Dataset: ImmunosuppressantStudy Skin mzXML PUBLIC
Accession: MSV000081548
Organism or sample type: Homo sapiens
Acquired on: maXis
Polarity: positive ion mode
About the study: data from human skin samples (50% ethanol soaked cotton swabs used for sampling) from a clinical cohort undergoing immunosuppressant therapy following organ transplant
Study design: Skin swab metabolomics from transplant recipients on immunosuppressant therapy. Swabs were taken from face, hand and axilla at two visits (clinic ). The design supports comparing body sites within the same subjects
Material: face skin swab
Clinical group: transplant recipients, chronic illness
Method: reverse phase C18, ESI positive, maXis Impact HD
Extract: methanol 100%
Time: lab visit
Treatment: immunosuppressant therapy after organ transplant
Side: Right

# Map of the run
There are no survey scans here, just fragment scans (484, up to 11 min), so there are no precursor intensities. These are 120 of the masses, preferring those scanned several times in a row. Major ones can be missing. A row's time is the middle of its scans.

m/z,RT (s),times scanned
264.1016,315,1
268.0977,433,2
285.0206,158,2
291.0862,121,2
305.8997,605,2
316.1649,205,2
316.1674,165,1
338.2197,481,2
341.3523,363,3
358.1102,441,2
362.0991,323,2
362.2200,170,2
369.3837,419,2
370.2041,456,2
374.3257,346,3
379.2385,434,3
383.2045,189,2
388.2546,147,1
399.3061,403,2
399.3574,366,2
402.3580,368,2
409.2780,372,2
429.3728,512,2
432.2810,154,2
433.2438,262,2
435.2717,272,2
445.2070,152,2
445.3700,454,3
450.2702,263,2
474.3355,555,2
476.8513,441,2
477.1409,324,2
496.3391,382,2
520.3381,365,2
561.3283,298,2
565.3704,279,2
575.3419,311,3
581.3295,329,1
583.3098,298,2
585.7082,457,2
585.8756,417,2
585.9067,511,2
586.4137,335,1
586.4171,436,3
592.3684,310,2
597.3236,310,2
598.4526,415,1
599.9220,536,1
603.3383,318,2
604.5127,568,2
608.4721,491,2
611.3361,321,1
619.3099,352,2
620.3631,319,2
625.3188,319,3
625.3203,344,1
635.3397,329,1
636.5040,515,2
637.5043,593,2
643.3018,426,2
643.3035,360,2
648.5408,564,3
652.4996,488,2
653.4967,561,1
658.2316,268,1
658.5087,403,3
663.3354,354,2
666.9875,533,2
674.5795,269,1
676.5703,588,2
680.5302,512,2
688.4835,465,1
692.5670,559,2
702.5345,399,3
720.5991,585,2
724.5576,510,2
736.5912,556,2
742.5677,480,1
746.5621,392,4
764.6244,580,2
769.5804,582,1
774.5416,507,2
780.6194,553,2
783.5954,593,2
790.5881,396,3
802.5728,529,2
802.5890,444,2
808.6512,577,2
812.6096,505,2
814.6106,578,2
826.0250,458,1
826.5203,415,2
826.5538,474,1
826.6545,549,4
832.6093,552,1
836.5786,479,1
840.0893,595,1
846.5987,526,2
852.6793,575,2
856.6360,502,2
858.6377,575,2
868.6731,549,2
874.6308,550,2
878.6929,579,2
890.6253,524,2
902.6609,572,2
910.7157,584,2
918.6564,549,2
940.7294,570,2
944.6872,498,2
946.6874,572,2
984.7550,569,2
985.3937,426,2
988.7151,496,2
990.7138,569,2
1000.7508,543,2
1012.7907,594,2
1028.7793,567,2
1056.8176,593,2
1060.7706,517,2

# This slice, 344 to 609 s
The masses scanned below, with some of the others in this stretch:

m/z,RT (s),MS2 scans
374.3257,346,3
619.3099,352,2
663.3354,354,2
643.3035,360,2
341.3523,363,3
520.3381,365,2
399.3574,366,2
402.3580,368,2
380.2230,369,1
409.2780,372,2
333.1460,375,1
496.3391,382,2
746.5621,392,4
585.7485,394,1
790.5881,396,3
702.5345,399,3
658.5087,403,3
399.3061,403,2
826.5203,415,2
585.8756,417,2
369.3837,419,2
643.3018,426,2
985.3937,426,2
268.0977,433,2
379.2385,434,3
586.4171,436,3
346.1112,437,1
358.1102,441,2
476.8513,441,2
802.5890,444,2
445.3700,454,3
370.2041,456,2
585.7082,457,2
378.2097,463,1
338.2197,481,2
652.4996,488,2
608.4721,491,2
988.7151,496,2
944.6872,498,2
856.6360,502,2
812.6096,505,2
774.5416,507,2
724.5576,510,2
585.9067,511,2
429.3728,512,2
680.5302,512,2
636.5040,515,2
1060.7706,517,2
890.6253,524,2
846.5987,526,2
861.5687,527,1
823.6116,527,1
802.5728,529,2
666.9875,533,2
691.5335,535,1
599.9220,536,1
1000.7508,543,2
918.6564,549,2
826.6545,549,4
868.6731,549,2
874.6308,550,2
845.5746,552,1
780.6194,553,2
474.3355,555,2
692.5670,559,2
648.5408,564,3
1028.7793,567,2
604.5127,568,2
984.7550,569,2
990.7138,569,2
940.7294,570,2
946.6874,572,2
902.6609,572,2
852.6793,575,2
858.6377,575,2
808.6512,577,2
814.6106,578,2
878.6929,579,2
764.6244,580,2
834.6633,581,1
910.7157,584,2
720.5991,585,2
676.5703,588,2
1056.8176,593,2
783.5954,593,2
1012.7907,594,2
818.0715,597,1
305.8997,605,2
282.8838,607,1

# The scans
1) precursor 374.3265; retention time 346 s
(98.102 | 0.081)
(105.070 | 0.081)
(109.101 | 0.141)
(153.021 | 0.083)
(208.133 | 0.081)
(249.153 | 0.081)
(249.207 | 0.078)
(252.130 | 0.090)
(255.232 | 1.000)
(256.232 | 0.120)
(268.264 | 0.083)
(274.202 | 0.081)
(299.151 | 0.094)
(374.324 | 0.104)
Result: Ion formula probably C21H44NO4+. This scan alone may not settle the call. Confidence 0.78.

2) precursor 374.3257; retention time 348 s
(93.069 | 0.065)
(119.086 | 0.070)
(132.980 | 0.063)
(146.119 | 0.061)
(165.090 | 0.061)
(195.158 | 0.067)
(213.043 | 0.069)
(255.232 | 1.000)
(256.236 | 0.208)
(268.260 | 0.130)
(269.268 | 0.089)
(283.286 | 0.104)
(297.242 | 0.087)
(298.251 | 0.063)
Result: Ion formula probably C21H44NO4+. Confidence 0.52.

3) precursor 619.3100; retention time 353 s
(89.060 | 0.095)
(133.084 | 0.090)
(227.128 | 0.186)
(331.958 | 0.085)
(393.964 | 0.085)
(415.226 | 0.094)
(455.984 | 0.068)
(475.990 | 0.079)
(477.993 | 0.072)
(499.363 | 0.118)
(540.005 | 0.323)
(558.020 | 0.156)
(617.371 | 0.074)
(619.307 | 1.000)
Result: Fragments with one fitting formula: 89.060 C4H9O2+.

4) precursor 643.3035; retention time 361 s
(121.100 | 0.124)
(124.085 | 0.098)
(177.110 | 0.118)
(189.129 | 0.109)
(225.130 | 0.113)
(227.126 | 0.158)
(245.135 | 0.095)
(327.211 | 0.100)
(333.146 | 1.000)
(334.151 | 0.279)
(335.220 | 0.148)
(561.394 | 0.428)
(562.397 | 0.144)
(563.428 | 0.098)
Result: Ion formula probably C40H44NaO6+. This scan alone may not settle the call. Confidence 0.78.

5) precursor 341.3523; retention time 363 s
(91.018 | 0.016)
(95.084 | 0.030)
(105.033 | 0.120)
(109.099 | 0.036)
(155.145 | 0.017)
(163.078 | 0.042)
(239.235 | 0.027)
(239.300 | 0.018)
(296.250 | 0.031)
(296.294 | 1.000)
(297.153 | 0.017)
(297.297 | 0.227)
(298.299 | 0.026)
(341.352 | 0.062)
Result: Likely formula C21H44N2O ([M+H]+, ion C21H45N2O+). This scan alone may not settle the call. Confidence 0.91.
Chance of each structure for C21H44N2O [M+H]+:
- N-[3-(dimethylamino)propyl]hexadecanamide, CCCCCCCCCCCCCCCC(=O)NCCCN(C)C (40%)
- N-[2-(dimethylamino)ethyl]heptadecanamide, CCCCCCCCCCCCCCCCC(=O)NCCN(C)C (5%)
- other (55%)

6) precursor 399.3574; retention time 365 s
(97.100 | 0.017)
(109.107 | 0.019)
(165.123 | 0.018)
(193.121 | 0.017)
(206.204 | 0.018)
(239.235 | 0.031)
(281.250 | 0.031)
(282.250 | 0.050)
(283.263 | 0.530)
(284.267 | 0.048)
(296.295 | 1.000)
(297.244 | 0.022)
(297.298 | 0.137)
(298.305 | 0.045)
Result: Likely pendecamaine, CCCCCCCCCCCCCCCC(=O)NCCC[N+](C)(C)CC(=O)[O-] or a close isomer (C23H46N2O3, [M+H]+). Confidence 0.81.

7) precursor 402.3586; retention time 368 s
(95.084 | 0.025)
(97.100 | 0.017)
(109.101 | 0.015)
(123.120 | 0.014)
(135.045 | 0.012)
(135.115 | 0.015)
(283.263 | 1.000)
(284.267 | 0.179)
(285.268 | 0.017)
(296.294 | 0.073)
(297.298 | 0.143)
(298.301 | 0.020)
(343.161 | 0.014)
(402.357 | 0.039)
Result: Ion formula probably C23H48NO4+. This scan alone may not settle the call. Confidence 0.70.

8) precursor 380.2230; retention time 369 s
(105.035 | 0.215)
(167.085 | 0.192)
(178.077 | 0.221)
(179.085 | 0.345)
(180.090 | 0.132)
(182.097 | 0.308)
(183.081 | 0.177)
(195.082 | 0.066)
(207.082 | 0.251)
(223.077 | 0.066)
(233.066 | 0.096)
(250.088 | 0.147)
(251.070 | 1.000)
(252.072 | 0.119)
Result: Ion formula probably C24H30NO3+. Confidence 0.68.

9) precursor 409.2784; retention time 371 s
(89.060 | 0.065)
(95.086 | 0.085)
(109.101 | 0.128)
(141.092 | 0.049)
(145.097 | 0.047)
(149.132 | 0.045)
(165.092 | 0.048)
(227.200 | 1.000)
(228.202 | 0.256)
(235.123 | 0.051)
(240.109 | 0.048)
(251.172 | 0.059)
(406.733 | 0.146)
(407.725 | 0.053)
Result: Fragments with one fitting formula: 109.101 C8H13+, 95.086 C7H11+, 89.060 C4H9O2+.

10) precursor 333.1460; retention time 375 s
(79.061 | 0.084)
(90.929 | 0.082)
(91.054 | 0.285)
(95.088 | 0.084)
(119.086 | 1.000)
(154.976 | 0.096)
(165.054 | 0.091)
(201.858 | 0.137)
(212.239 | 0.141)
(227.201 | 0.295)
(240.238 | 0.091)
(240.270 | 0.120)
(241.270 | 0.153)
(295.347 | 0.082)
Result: Ion formula probably C20H22NaO3+. This ion alone may not settle the call. Confidence 0.58.

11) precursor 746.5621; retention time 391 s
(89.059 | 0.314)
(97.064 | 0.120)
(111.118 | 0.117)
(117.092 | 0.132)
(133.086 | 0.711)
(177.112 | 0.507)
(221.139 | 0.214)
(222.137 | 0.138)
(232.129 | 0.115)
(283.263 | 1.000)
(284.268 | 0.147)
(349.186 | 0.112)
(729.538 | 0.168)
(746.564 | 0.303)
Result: Tentatively CCCCCCCCCCCCCOCCOCCOCCOCCOCCOCCOCCOCCOCCOCCOCCOCCO or a related isomer (C37H76O13, [M+NH4]+). Confidence 0.51. Likely class: Organooxygen compounds.
Chance of each structure for C37H76O13 [M+NH4]+:
- CCCCCCCCCCCCCOCCOCCOCCOCCOCCOCCOCCOCCOCCOCCOCCOCCO (36%)
- CC(C)CCCCCCCCCCOCCOCCOCCOCCOCCOCCOCCOCCOCCOCCOCCOCCO (7%)
- CCCCCCC(CCCCC)COCCOCCOCCOCCOCCOCCOCCOCCOCCOCCOCCOCCO (4%)
- other (53%)

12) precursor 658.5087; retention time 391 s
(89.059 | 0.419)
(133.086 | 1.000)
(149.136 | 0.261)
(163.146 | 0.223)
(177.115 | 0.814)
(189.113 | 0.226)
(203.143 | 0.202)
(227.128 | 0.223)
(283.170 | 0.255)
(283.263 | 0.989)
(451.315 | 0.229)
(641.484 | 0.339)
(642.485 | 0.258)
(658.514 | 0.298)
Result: Ion formula probably C33H72NO11+. Confidence 0.66.

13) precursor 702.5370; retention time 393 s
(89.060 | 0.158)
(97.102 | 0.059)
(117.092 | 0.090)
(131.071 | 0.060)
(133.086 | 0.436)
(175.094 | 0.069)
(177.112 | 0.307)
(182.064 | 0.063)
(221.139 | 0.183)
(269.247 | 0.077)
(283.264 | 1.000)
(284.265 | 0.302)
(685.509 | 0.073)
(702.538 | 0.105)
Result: Tentatively CCCCCCCCCCCCCOCCOCCOCCOCCOCCOCCOCCOCCOCCOCCOCCO or a related isomer (C35H72O12, [M+NH4]+). Confidence 0.50. Likely class: Organooxygen compounds.
Chance of each structure for C35H72O12 [M+NH4]+:
- CCCCCCCCCCCCCOCCOCCOCCOCCOCCOCCOCCOCCOCCOCCOCCO (39%)
- CC(C)CCCCCCCCCCOCCOCCOCCOCCOCCOCCOCCOCCOCCOCCOCCO (7%)
- other (54%)

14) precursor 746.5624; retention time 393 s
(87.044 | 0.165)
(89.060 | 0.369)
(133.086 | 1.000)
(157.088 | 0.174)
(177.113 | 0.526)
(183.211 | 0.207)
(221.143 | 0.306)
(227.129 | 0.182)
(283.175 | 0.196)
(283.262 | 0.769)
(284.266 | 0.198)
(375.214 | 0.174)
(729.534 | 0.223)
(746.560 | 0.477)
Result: Tentatively CCCCCCCCCCCCCOCCOCCOCCOCCOCCOCCOCCOCCOCCOCCOCCOCCO or a related isomer (C37H76O13, [M+NH4]+). Confidence 0.50.
Chance of each structure for C37H76O13 [M+NH4]+:
- CCCCCCCCCCCCCOCCOCCOCCOCCOCCOCCOCCOCCOCCOCCOCCOCCO (23%)
- CC(C)CCCCCCCCCCOCCOCCOCCOCCOCCOCCOCCOCCOCCOCCOCCOCCO (7%)
- other (70%)

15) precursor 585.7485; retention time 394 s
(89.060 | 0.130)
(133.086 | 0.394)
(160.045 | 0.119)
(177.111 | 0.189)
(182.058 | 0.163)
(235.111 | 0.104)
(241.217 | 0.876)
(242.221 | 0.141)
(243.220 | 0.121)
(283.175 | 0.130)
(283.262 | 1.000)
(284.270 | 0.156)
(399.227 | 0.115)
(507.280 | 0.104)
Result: Fragments with one fitting formula: 89.060 C4H9O2+.

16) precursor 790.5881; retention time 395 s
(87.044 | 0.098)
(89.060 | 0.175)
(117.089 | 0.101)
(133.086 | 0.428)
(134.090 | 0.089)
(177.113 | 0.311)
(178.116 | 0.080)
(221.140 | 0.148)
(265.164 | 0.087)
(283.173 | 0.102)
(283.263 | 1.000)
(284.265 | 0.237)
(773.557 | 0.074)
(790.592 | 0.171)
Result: Tentatively CCCCCCCCCCCCCOCCOCCOCCOCCOCCOCCOCCOCCOCCOCCOCCOCCOCCO or a related isomer (C39H80O14, [M+NH4]+). Confidence 0.51. Likely class: Organooxygen compounds.
Chance of each structure for C39H80O14 [M+NH4]+:
- CCCCCCCCCCCCCOCCOCCOCCOCCOCCOCCOCCOCCOCCOCCOCCOCCOCCO (41%)
- CC(C)CCCCCCCCCCOCCOCCOCCOCCOCCOCCOCCOCCOCCOCCOCCOCCOCCO (5%)
- other (54%)

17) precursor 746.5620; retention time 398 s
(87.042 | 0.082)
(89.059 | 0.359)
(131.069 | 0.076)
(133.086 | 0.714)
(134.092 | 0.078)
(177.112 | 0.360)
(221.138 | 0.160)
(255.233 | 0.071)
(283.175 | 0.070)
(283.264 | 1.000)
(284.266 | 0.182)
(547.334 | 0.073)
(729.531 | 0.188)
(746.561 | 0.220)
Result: Tentatively CCCCCCCCCCCCCOCCOCCOCCOCCOCCOCCOCCOCCOCCOCCOCCOCCO or a related isomer (C37H76O13, [M+NH4]+). Confidence 0.51. Likely class: Organooxygen compounds.
Chance of each structure for C37H76O13 [M+NH4]+:
- CCCCCCCCCCCCCOCCOCCOCCOCCOCCOCCOCCOCCOCCOCCOCCOCCO (36%)
- CC(C)CCCCCCCCCCOCCOCCOCCOCCOCCOCCOCCOCCOCCOCCOCCOCCO (7%)
- CCCCCCC(CCCCC)COCCOCCOCCOCCOCCOCCOCCOCCOCCOCCOCCOCCO (4%)
- other (53%)

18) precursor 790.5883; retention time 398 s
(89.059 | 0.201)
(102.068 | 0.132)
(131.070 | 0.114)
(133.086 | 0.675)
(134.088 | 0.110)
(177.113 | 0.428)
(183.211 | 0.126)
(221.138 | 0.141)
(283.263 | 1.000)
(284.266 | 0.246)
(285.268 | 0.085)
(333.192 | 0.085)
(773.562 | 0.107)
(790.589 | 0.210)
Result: Tentatively CCCCCCCCCCCCCOCCOCCOCCOCCOCCOCCOCCOCCOCCOCCOCCOCCOCCO or a related isomer (C39H80O14, [M+NH4]+). Confidence 0.51.
Chance of each structure for C39H80O14 [M+NH4]+:
- CCCCCCCCCCCCCOCCOCCOCCOCCOCCOCCOCCOCCOCCOCCOCCOCCOCCO (41%)
- CC(C)CCCCCCCCCCOCCOCCOCCOCCOCCOCCOCCOCCOCCOCCOCCOCCOCCO (5%)
- other (54%)

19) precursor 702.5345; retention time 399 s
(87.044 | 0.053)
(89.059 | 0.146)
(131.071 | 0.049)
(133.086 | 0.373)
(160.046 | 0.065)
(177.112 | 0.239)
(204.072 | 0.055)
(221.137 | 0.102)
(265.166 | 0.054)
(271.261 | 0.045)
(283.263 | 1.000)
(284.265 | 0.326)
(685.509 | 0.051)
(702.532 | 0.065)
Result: Tentatively CCCCCCCCCCCCCOCCOCCOCCOCCOCCOCCOCCOCCOCCOCCOCCO or a related isomer (C35H72O12, [M+NH4]+). Confidence 0.51. Likely class: Organooxygen compounds.
Chance of each structure for C35H72O12 [M+NH4]+:
- CCCCCCCCCCCCCOCCOCCOCCOCCOCCOCCOCCOCCOCCOCCOCCO (39%)
- CC(C)CCCCCCCCCCOCCOCCOCCOCCOCCOCCOCCOCCOCCOCCOCCO (7%)
- other (54%)

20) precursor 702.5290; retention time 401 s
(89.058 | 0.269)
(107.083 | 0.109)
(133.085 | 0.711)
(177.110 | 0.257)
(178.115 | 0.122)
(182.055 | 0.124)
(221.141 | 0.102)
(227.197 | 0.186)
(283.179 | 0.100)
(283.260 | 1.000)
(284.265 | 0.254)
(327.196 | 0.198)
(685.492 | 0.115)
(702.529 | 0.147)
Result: Unassigned.

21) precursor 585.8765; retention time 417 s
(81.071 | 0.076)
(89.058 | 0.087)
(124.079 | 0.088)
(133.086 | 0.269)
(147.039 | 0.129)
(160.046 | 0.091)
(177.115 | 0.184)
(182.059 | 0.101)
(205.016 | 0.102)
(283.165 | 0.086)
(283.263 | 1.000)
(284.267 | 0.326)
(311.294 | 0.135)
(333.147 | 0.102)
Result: Fragments with one fitting formula: 81.071 C6H9+.

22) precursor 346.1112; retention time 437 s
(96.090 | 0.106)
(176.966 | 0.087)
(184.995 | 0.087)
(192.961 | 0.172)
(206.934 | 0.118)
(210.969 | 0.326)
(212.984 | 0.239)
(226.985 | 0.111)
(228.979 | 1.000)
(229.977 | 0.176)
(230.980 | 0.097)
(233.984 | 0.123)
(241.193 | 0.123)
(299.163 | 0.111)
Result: Not annotated.

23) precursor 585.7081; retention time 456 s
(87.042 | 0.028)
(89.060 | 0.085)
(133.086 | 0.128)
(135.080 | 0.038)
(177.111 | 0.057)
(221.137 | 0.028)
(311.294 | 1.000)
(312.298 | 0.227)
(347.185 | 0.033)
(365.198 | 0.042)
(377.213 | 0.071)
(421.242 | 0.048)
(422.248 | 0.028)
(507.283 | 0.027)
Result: Fragments with one fitting formula: 133.086 C6H13O3+, 89.060 C4H9O2+.

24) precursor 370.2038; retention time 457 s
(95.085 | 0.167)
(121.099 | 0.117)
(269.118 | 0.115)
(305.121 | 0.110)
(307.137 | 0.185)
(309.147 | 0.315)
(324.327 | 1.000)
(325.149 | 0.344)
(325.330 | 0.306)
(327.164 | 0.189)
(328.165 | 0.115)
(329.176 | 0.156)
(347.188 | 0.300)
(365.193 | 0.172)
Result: Fragments with one fitting formula: 95.085 C7H11+.

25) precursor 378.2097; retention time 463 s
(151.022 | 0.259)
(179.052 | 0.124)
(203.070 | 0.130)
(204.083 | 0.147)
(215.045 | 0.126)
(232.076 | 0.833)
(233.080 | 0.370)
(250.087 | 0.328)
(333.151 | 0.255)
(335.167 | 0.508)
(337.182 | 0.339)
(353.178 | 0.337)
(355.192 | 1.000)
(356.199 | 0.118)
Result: Precursor loses C2H7N to 333.151.

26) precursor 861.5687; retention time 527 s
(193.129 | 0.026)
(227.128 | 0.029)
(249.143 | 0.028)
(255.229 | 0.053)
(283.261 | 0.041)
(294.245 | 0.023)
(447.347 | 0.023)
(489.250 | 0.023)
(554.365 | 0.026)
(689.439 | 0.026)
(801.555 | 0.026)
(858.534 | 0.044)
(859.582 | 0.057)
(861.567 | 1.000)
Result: Ion formula probably C44H86KO13+. This ion alone may not settle the call.

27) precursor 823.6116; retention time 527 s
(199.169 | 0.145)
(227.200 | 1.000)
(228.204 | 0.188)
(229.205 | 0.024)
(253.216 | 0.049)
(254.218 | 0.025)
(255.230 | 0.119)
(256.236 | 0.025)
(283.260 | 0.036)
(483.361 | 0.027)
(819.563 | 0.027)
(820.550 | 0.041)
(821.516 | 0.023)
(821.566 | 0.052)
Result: Ion formula probably C44H87O13+. This ion alone may not settle the call. Confidence 0.71.

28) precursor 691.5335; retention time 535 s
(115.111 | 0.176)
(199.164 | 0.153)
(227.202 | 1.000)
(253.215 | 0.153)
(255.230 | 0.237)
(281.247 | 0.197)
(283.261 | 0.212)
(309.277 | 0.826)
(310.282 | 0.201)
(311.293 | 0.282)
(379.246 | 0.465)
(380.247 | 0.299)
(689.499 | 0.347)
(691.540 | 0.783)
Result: Ion formula probably C38H75O10+. This ion alone may not settle the call. Confidence 0.72.

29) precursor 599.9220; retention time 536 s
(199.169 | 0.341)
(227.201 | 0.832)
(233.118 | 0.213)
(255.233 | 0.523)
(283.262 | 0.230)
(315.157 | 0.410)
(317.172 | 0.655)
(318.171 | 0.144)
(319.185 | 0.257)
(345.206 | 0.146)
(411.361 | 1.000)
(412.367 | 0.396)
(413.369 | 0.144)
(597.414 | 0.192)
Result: Not annotated.

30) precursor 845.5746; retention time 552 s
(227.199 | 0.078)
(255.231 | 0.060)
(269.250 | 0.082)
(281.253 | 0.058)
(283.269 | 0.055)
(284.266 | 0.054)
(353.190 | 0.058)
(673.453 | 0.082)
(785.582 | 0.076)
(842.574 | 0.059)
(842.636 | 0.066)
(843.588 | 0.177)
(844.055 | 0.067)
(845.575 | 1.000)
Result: Ion formula probably C44H86KO12+. This ion alone may not settle the call.

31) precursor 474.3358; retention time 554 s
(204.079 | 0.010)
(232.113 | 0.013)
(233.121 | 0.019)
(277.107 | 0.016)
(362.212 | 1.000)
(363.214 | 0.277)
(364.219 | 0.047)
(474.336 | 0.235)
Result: Formula candidates: C32H44NO2+, score 0.46.

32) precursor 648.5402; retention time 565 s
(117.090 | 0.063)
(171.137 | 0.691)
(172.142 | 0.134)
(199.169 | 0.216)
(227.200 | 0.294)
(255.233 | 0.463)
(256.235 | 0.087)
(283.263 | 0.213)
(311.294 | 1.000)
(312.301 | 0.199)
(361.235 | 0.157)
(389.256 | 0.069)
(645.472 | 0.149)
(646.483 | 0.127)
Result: Formula candidates: C36H74NO8+, score 0.54.

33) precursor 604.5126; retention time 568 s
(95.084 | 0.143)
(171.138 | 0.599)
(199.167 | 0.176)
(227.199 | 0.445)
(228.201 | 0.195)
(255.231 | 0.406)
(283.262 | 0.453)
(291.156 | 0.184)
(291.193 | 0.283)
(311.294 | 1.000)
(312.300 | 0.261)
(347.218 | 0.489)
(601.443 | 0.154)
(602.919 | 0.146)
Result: Unassigned.

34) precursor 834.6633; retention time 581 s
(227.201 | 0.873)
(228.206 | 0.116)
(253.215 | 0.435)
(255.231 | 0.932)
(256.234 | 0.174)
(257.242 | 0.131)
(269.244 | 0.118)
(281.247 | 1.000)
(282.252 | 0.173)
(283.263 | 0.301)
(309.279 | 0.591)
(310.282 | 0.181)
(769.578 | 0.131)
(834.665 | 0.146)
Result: Unknown.

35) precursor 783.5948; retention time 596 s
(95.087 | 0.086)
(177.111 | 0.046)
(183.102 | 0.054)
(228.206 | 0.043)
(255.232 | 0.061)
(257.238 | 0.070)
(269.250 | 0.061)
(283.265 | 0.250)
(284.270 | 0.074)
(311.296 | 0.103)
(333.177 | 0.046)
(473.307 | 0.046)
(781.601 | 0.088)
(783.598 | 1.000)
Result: Unassigned.

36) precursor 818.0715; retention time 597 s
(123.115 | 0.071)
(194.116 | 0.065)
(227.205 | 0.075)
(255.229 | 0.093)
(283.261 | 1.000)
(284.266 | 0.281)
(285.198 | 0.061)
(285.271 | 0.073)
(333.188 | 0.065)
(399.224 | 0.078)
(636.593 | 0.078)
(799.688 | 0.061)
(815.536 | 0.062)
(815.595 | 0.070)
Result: Unknown.

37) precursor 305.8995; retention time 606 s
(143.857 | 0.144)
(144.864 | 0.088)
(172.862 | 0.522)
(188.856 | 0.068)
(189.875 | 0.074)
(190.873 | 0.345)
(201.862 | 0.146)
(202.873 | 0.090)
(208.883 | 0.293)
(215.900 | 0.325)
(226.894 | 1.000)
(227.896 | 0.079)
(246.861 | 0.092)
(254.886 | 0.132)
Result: Likely inorganic or metal-containing ion. Confidence 0.80.

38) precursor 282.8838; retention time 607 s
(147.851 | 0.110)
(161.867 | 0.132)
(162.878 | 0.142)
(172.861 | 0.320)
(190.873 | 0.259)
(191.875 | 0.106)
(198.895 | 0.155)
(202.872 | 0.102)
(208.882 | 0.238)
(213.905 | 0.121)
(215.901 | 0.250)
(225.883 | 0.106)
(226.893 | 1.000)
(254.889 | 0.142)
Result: Likely inorganic or metal-containing ion. Confidence 0.80.

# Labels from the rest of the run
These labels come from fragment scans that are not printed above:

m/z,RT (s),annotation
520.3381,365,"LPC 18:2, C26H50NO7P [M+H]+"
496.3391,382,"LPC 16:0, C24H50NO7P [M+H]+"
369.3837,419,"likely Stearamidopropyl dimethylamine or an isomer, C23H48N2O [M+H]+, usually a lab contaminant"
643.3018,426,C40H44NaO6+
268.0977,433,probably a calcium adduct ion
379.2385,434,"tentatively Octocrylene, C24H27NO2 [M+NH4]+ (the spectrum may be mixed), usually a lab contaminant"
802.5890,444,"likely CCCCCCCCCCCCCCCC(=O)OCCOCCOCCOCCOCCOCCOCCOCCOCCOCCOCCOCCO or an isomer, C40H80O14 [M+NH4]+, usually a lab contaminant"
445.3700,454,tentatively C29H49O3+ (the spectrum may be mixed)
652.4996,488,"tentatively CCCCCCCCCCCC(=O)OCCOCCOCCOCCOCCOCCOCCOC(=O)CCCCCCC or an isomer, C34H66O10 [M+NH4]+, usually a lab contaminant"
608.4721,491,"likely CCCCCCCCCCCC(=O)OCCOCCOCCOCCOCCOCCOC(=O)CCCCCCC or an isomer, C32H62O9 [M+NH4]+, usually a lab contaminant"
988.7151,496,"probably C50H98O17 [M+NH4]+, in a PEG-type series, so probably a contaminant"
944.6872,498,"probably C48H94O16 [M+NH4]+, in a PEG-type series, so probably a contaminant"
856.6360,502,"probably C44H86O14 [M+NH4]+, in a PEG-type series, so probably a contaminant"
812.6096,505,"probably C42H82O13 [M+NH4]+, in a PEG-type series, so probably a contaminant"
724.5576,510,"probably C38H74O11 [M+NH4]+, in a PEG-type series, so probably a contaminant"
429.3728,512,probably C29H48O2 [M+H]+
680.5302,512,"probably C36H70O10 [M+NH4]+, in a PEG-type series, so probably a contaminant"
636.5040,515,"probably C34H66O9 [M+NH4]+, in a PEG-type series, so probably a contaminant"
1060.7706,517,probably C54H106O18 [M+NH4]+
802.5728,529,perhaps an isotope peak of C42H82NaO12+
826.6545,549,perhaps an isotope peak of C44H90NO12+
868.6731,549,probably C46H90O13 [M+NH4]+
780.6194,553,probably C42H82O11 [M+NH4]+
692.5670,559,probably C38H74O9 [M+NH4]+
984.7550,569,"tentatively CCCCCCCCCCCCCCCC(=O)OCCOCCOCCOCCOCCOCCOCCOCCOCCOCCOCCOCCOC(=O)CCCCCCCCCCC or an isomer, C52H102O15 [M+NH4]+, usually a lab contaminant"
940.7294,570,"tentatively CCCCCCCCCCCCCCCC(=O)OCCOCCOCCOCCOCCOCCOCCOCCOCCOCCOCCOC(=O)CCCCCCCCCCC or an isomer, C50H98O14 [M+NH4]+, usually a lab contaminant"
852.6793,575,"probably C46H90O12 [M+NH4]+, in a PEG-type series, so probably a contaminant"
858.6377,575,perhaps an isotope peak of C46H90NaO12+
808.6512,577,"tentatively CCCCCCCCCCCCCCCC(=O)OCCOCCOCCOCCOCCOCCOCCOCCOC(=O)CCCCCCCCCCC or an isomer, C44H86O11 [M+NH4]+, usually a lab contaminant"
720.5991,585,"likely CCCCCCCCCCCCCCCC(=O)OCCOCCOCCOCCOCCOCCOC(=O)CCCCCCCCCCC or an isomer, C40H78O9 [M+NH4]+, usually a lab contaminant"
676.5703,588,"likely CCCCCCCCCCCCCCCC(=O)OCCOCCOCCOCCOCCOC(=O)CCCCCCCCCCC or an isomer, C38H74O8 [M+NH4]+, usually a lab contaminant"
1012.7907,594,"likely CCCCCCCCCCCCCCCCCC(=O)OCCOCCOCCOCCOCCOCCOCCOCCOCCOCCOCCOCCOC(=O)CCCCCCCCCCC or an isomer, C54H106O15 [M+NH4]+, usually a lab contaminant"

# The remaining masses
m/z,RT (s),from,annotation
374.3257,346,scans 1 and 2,tentatively C21H44NO4+
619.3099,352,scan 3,unassigned
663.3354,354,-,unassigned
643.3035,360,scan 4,tentatively C40H44NaO6+
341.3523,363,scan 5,probably C21H44N2O [M+H]+
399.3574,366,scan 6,"likely pendecamaine or an isomer, C23H46N2O3 [M+H]+, usually a lab contaminant"
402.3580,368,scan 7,tentatively C23H48NO4+
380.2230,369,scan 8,tentatively C24H30NO3+
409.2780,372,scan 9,unassigned
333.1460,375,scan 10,tentatively C20H22NaO3+
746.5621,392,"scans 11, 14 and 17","tentatively CCCCCCCCCCCCCOCCOCCOCCOCCOCCOCCOCCOCCOCCOCCOCCOCCO or an isomer, C37H76O13 [M+NH4]+, usually a lab contaminant"
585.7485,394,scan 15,unassigned
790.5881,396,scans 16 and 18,"tentatively CCCCCCCCCCCCCOCCOCCOCCOCCOCCOCCOCCOCCOCCOCCOCCOCCOCCO or an isomer, C39H80O14 [M+NH4]+, usually a lab contaminant"
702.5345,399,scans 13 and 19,"tentatively CCCCCCCCCCCCCOCCOCCOCCOCCOCCOCCOCCOCCOCCOCCOCCO or an isomer, C35H72O12 [M+NH4]+, usually a lab contaminant"
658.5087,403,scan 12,tentatively C33H72NO11+
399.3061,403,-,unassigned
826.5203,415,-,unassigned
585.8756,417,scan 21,unassigned
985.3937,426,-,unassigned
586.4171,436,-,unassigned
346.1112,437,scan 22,unassigned
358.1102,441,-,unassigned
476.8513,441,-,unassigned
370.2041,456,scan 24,unassigned
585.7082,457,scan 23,unassigned
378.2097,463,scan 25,unassigned
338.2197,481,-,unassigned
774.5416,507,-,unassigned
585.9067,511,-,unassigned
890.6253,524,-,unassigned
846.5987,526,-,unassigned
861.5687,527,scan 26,tentatively C44H86KO13+
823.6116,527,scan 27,tentatively C44H87O13+
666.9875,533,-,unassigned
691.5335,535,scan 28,tentatively C38H75O10+
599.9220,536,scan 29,unassigned
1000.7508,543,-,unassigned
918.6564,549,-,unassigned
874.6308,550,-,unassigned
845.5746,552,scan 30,tentatively C44H86KO12+
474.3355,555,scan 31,unassigned
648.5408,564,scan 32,unassigned
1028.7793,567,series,"likely a PEG-type polymer or detergent, one of a series 44.026 Da apart in neutral mass"
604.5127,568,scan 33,unassigned
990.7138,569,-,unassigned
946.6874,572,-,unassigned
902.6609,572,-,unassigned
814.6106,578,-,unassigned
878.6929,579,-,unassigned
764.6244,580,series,"likely a PEG-type polymer or detergent, one of a series 44.026 Da apart in neutral mass"
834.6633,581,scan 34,unassigned
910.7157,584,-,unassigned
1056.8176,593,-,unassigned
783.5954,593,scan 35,unassigned
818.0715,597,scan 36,unassigned
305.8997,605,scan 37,probably an inorganic or metal-containing ion
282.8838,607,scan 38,probably an inorganic or metal-containing ion